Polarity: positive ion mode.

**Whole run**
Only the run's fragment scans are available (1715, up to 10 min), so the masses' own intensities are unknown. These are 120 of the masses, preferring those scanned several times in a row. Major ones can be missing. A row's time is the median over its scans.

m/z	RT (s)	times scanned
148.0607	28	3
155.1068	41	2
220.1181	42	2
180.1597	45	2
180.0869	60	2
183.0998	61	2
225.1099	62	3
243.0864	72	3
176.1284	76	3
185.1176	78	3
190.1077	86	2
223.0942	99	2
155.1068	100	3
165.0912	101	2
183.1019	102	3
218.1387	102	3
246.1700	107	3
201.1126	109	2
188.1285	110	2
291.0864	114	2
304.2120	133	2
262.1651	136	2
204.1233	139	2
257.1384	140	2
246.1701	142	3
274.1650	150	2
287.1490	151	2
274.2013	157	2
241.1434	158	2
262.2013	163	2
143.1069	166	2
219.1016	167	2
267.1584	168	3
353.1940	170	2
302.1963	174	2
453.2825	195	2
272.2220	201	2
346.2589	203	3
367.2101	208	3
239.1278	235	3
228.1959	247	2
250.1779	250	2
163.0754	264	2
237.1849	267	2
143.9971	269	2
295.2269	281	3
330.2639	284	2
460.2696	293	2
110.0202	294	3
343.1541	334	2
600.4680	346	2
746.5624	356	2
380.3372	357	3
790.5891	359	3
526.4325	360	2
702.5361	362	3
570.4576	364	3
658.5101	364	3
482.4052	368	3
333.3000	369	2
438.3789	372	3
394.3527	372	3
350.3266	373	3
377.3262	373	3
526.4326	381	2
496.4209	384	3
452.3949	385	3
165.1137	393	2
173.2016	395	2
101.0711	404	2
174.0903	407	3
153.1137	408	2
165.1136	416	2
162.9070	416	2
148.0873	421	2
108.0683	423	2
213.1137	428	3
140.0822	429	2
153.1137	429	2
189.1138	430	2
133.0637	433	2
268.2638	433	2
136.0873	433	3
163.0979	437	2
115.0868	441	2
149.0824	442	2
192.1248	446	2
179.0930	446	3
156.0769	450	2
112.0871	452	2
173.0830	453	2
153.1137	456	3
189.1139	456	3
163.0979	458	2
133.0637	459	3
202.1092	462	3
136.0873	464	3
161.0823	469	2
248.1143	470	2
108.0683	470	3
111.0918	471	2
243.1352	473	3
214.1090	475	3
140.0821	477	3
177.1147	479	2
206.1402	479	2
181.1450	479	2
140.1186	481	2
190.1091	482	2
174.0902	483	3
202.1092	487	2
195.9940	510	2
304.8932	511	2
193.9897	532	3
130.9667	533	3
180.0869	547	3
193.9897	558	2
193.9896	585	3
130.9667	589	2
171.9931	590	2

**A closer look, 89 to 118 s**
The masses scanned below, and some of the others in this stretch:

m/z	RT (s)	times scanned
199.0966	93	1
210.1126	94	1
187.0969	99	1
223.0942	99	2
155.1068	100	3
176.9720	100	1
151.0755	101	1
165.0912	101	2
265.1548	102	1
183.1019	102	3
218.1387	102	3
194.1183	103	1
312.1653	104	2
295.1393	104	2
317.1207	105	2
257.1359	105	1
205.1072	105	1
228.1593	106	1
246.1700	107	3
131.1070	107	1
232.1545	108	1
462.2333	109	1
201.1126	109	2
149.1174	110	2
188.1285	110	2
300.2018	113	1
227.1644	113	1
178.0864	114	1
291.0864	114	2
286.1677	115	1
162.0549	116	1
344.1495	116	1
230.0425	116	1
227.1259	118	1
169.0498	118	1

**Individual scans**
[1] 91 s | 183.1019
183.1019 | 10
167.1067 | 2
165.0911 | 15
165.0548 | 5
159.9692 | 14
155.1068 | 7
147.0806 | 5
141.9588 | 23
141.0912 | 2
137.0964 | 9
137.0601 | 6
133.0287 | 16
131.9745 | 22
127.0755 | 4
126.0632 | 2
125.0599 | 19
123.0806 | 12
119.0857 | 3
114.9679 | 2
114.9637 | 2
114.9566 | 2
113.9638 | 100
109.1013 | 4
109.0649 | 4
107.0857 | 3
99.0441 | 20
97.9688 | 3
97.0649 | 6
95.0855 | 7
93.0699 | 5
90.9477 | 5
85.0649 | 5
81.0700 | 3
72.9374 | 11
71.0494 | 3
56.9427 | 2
Ion C10H15O3+, likely [M+H]+ of C10H14O3; structure open. Some main peaks are unassigned, so the spectrum may be mixed.

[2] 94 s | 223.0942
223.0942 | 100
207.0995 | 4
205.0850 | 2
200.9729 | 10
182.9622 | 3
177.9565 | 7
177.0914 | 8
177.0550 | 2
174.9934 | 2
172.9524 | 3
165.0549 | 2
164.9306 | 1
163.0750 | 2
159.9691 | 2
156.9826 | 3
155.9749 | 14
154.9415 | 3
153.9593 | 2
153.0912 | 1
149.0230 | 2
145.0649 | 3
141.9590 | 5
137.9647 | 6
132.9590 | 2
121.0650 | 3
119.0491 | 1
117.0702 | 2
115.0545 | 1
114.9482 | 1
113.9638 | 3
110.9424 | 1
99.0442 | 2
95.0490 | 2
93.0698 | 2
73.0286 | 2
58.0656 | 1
Best ion formula, uncertain: C10H16NaO4+. This scan alone may not settle the call.

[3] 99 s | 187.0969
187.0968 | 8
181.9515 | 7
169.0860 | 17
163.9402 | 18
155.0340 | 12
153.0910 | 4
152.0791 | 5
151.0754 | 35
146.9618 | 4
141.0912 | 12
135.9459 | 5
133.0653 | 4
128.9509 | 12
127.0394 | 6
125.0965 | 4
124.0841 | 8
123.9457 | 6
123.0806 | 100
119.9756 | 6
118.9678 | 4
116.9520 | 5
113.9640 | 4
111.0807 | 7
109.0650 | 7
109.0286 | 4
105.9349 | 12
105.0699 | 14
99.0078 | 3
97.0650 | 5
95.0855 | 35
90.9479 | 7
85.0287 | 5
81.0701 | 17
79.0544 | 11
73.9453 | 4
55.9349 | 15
Ion C9H15O4+, likely [M+H]+ of C9H14O4; structure open. (p = 0.81).
Assigned peaks: 79.0544 C6H7+; 81.0701 C6H9+; 85.0287 C4H5O2+; 95.0855 C7H11+ (C2H4O4 lost); 97.0650 C6H9O+ (C3H6O3 lost); 105.0699 C8H9+; 109.0650 C7H9O+ (C2H6O3 lost); 111.0807 C7H11O+ (C2H4O3 lost); 123.0806 C8H11O+ (CH2O2 + H2O lost); 127.0394 C6H7O3+ (C3H8O lost); 141.0912 C8H13O2+ (CH2O2 lost); 151.0754 C9H11O2+ (2 H2O lost); 169.0860 C9H13O3+ (H2O lost); 187.0968 C9H15O4+ precursor

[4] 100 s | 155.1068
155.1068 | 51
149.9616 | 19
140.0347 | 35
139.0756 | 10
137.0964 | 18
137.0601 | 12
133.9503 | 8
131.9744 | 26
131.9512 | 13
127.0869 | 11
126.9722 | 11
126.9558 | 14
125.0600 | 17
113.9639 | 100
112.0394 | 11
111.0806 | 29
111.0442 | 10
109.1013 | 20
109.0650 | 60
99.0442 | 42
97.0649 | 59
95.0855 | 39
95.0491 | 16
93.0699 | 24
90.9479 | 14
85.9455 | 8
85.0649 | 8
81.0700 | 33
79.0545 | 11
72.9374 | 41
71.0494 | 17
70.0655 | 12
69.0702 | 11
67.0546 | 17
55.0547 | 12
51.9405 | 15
Losses from the precursor: CH2O2 to 109.1013, C2H6O to 109.0650, C4H8 to 99.0442, C2H4O2 to 95.0855. Low-mass fragments fit 139.0756 C8H11O2+, 137.0964 C9H13O+, 127.0869 C6H11N2O+, 125.0600 C7H9O2+, 111.0806 C7H11O+, 111.0442 C6H7O2+, 109.1013 C8H13+, 109.0650 C7H9O+, 99.0442 C5H7O2+, 97.0649 C6H9O+, 95.0855 C7H11+, 95.0491 C6H7O+, 93.0699 C7H9+, 85.0649 C5H9O+, 81.0700 C6H9+, 79.0545 C6H7+, 71.0494 C4H7O+, 69.0702 C5H9+, 67.0546 C5H7+, 55.0547 C4H7+. Formula: undetermined. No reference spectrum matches.

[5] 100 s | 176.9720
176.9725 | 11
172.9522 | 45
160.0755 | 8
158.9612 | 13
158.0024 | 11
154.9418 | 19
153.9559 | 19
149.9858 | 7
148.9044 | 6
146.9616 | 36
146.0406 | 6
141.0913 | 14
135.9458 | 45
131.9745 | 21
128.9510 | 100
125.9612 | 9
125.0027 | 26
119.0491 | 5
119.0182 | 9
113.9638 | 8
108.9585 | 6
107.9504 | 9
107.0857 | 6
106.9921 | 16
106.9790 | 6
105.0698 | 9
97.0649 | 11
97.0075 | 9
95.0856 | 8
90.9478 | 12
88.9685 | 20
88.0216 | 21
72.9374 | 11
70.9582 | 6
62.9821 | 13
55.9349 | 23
Likely inorganic or metal-containing ion. (p = 0.80)

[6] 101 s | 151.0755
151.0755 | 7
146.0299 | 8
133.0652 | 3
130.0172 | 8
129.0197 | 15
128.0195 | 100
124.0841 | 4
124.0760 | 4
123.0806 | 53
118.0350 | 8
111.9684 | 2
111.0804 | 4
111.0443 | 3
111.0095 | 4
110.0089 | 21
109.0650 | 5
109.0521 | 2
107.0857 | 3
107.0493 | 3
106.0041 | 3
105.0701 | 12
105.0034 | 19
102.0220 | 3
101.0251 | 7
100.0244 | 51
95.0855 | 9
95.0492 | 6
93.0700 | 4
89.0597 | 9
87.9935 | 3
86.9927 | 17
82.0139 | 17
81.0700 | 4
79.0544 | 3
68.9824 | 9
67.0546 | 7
Ion formula C9H11O2+; adduct and structure open. Some main peaks are unassigned, so the spectrum may be mixed.

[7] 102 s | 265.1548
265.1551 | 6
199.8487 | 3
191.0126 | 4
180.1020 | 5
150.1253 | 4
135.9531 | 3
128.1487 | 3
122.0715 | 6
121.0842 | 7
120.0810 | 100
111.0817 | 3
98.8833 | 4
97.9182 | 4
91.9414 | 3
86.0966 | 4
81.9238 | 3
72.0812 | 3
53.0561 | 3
[M+H]+ of C14H20N2O3; probably Phenylalanylvaline, CC(C)C(NC(=O)C(N)Cc1ccccc1)C(=O)O or a near isomer. (p = 0.75). Class: Carboxylic acids and derivatives. This scan alone may not settle the call.
Assigned peaks: 86.0966 C5H12N+; 120.0810 C8H10N+; 180.1020 C10H14NO2+ (C4H7NO lost); 265.1551 C14H21N2O3+ precursor

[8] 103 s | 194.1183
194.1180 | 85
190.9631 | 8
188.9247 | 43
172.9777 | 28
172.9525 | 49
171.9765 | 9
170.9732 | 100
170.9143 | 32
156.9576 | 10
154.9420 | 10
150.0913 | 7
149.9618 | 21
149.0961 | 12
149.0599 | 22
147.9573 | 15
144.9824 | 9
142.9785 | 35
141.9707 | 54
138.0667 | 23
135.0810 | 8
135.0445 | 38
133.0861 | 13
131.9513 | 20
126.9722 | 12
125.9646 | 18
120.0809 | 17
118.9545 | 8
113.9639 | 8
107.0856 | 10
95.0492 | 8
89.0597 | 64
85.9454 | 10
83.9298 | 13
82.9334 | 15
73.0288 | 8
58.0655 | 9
Best ion formula, uncertain: C11H16NO2+. This scan alone may not settle the call. Some main peaks are unassigned, so the spectrum may be mixed.

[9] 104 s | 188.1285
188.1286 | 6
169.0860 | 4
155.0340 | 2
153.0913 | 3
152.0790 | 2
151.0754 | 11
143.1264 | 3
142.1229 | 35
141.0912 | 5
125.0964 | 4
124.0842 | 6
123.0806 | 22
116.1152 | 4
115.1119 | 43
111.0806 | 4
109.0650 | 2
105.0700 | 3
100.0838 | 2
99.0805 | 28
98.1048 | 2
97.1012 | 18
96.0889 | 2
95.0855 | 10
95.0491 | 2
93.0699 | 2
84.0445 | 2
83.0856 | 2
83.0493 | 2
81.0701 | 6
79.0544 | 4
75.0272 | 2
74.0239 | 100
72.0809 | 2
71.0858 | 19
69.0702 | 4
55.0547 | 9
[M+H]+ of C9H17NO3, probably 2-amino-4-oxononanoic acid, CCCCCC(=O)CC(N)C(=O)O. (p = 0.70).
Assigned peaks: 55.0547 C4H7+; 69.0702 C5H9+; 71.0858 C5H11+ (piece *CCCCC); 74.0239 C2H4NO2+; 79.0544 C6H7+; 81.0701 C6H9+; 95.0855 C7H11+ (C2H7NO3 lost); 97.1012 C7H13+ (C2H5NO3 lost); 99.0805 C6H11O+ (piece *C(=O)CCCCC); 111.0806 C7H11O+ (C2H7NO2 lost); 115.1119 C7H15O+ (piece *CC(=O)CCCCC); 123.0806 C8H11O+; 125.0964 C8H13O+ (CH5NO2 lost); 141.0912 C8H13O2+ (CH5NO lost); 142.1229 C8H16NO+ (CH2O2 lost); 188.1286 C9H18NO3+ precursor
Ranked candidates for C9H17NO3 [M+H]+: 2-amino-4-oxononanoic acid, CCCCCC(=O)CC(N)C(=O)O (0.70); other (0.30)

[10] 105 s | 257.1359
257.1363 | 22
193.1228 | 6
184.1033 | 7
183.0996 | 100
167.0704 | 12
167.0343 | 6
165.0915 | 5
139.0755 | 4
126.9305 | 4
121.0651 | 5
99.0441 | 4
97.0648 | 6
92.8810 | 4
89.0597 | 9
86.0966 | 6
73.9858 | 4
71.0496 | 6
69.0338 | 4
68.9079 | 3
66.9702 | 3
Ion C11H22NaO5+, likely [M+Na]+ of C11H22O5; structure open. (p = 0.79).
Assigned peaks: 71.0496 C4H7O+; 89.0597 C4H9O2+; 97.0648 C6H9O+; 99.0441 C5H7O2+; 121.0651 C8H9O+; 139.0755 C8H11O2+; 165.0915 C10H13O2+; 183.0996 C8H16NaO3+ (C3H6O2 lost); 257.1363 C11H22NaO5+ precursor

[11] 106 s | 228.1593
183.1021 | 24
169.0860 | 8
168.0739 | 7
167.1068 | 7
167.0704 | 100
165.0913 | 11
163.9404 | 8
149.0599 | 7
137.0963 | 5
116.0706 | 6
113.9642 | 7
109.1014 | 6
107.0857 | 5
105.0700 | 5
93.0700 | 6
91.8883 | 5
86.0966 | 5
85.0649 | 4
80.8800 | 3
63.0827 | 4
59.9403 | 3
Ion C12H22NO3+, likely [M+NH4]+ of C12H18O3; structure open. Some main peaks are unassigned, so the spectrum may be mixed.

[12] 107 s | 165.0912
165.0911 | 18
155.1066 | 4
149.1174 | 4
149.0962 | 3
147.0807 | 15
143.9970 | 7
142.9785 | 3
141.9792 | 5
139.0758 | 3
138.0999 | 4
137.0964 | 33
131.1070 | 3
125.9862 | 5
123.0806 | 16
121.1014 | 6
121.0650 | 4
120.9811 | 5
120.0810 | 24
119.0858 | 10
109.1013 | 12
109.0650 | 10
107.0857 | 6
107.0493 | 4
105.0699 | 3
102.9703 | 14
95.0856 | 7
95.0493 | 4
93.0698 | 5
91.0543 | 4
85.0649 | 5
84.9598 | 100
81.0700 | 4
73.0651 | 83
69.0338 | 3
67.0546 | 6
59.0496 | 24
Losses from the precursor: H2O to 147.0807, CO to 137.0964, C2H2O to 123.0806, CH2O2 to 119.0858. Low-mass fragments fit 137.0964 C9H13O+, 123.0806 C8H11O+, 121.1014 C9H13+, 120.0810 C8H10N+, 119.0858 C9H11+, 109.1013 C8H13+, 109.0650 C7H9O+, 107.0857 C8H11+, 95.0856 C7H11+, 93.0698 C7H9+, 85.0649 C5H9O+, 73.0651 C4H9O+, 67.0546 C5H7+, 59.0496 C3H7O+. Commonly read as 120.0810 (phenylalanine immonium), though other structures fit. Formula: undetermined. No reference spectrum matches.

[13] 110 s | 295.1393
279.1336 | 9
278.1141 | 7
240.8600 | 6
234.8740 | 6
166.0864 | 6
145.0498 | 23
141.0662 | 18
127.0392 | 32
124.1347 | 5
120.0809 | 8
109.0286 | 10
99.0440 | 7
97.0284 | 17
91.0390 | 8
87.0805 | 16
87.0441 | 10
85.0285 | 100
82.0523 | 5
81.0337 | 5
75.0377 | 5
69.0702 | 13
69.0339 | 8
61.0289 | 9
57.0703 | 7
Ion C12H23O8+, likely [M+H]+ of C12H22O8; structure open. (p = 0.96).
Assigned peaks: 57.0703 C4H9+; 61.0289 C2H5O2+; 69.0339 C4H5O+; 69.0702 C5H9+; 81.0337 C5H5O+; 85.0285 C4H5O2+; 87.0441 C4H7O2+; 87.0805 C5H11O+; 91.0390 C3H7O3+; 97.0284 C5H5O2+; 99.0440 C5H7O2+; 109.0286 C6H5O2+; 127.0392 C6H7O3+; 145.0498 C6H9O4+

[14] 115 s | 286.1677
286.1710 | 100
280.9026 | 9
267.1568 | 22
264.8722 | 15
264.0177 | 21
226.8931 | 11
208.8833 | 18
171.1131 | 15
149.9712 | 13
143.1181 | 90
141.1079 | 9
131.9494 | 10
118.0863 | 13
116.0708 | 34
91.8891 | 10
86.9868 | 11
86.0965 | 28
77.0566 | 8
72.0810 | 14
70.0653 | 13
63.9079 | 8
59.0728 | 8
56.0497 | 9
Low-mass fragments fit 143.1181 C7H15N2O+, 86.0965 C5H12N+, 72.0810 C4H10N+, 70.0653 C4H8N+, 56.0497 C3H6N+. Commonly read as 86.0965 (leucine or isoleucine immonium), though other structures fit. Formula: undetermined. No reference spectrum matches.

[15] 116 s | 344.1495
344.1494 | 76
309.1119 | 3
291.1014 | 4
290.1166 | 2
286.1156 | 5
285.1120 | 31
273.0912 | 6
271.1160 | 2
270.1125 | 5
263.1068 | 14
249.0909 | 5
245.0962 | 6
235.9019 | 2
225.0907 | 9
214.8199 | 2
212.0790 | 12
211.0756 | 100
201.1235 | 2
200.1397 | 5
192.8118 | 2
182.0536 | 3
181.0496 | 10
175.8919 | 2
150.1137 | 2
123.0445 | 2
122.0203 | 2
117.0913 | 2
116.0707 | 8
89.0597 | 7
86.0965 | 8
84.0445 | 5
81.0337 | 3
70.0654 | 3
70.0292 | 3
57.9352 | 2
Best ion formula, uncertain: C19H22NO5+. (p = 0.84).
Assigned peaks: 84.0445 C4H6NO+; 86.0965 C5H12N+; 116.0707 C5H10NO2+; 181.0496 C9H9O4+; 211.0756 C14H11O2+; 225.0907 C15H13O2+; 245.0962 C18H13O+; 249.0909 C17H13O2+; 263.1068 C18H15O2+; 270.1125 C16H16NO3+ (C3H6O2 lost); 273.0912 C19H13O2+; 285.1120 C17H17O4+ (C2H5NO lost); 291.1014 C19H15O3+ (2 H2O + NH3 lost); 344.1494 C19H22NO5+ precursor

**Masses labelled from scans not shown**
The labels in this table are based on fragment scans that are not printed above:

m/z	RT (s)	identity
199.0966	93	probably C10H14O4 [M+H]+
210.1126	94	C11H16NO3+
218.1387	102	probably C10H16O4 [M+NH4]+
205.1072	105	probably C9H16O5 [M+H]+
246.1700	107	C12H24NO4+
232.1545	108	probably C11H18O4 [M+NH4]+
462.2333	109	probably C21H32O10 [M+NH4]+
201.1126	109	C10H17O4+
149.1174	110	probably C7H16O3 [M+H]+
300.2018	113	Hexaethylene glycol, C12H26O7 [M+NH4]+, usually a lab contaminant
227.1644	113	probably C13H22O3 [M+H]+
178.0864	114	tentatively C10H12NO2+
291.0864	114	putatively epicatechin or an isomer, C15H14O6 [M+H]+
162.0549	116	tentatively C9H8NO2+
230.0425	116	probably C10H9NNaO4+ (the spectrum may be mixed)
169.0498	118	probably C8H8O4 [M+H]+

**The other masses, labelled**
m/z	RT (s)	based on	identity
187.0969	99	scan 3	probably C9H14O4 [M+H]+
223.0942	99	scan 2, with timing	probably [M+Na]+ of the molecule that gives 218.1387 (C10H16O4)
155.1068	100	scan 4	no label
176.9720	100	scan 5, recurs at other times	probably an inorganic or metal-containing ion (perhaps background, or a peak's tail)
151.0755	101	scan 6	probably C9H11O2+ (the spectrum may be mixed)
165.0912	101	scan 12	no label
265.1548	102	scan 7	likely Phenylalanylvaline or an isomer, C14H20N2O3 [M+H]+
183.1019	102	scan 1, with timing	probably [M+H-H2O]+ of the molecule that gives 218.1387 (C10H16O4)
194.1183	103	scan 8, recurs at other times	tentatively C11H16NO2+ (the spectrum may be mixed) (perhaps background, or a peak's tail)
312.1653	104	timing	probably [M+NH4]+ of the molecule that gives 295.1393 (C12H22O8)
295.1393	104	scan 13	probably C12H22O8 [M+H]+
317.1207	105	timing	probably [M+Na]+ of the molecule that gives 295.1393 (C12H22O8)
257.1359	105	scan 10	probably C11H22O5 [M+Na]+
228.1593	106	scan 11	probably C12H18O3 [M+NH4]+ (the spectrum may be mixed)
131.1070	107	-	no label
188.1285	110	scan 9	likely 2-amino-4-oxononanoic acid, C9H17NO3 [M+H]+
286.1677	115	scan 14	no label
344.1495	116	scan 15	tentatively C19H22NO5+
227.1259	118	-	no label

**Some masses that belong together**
- At 102 s, 3 masses probably come from one molecule, C10H16O4: 218.1387 [M+NH4]+, 223.0942 [M+Na]+ and 183.1019 [M+H-H2O]+.
- At 104 s, 3 masses probably come from one molecule, C12H22O8: 295.1393 [M+H]+, 317.1207 [M+Na]+ and 312.1653 [M+NH4]+.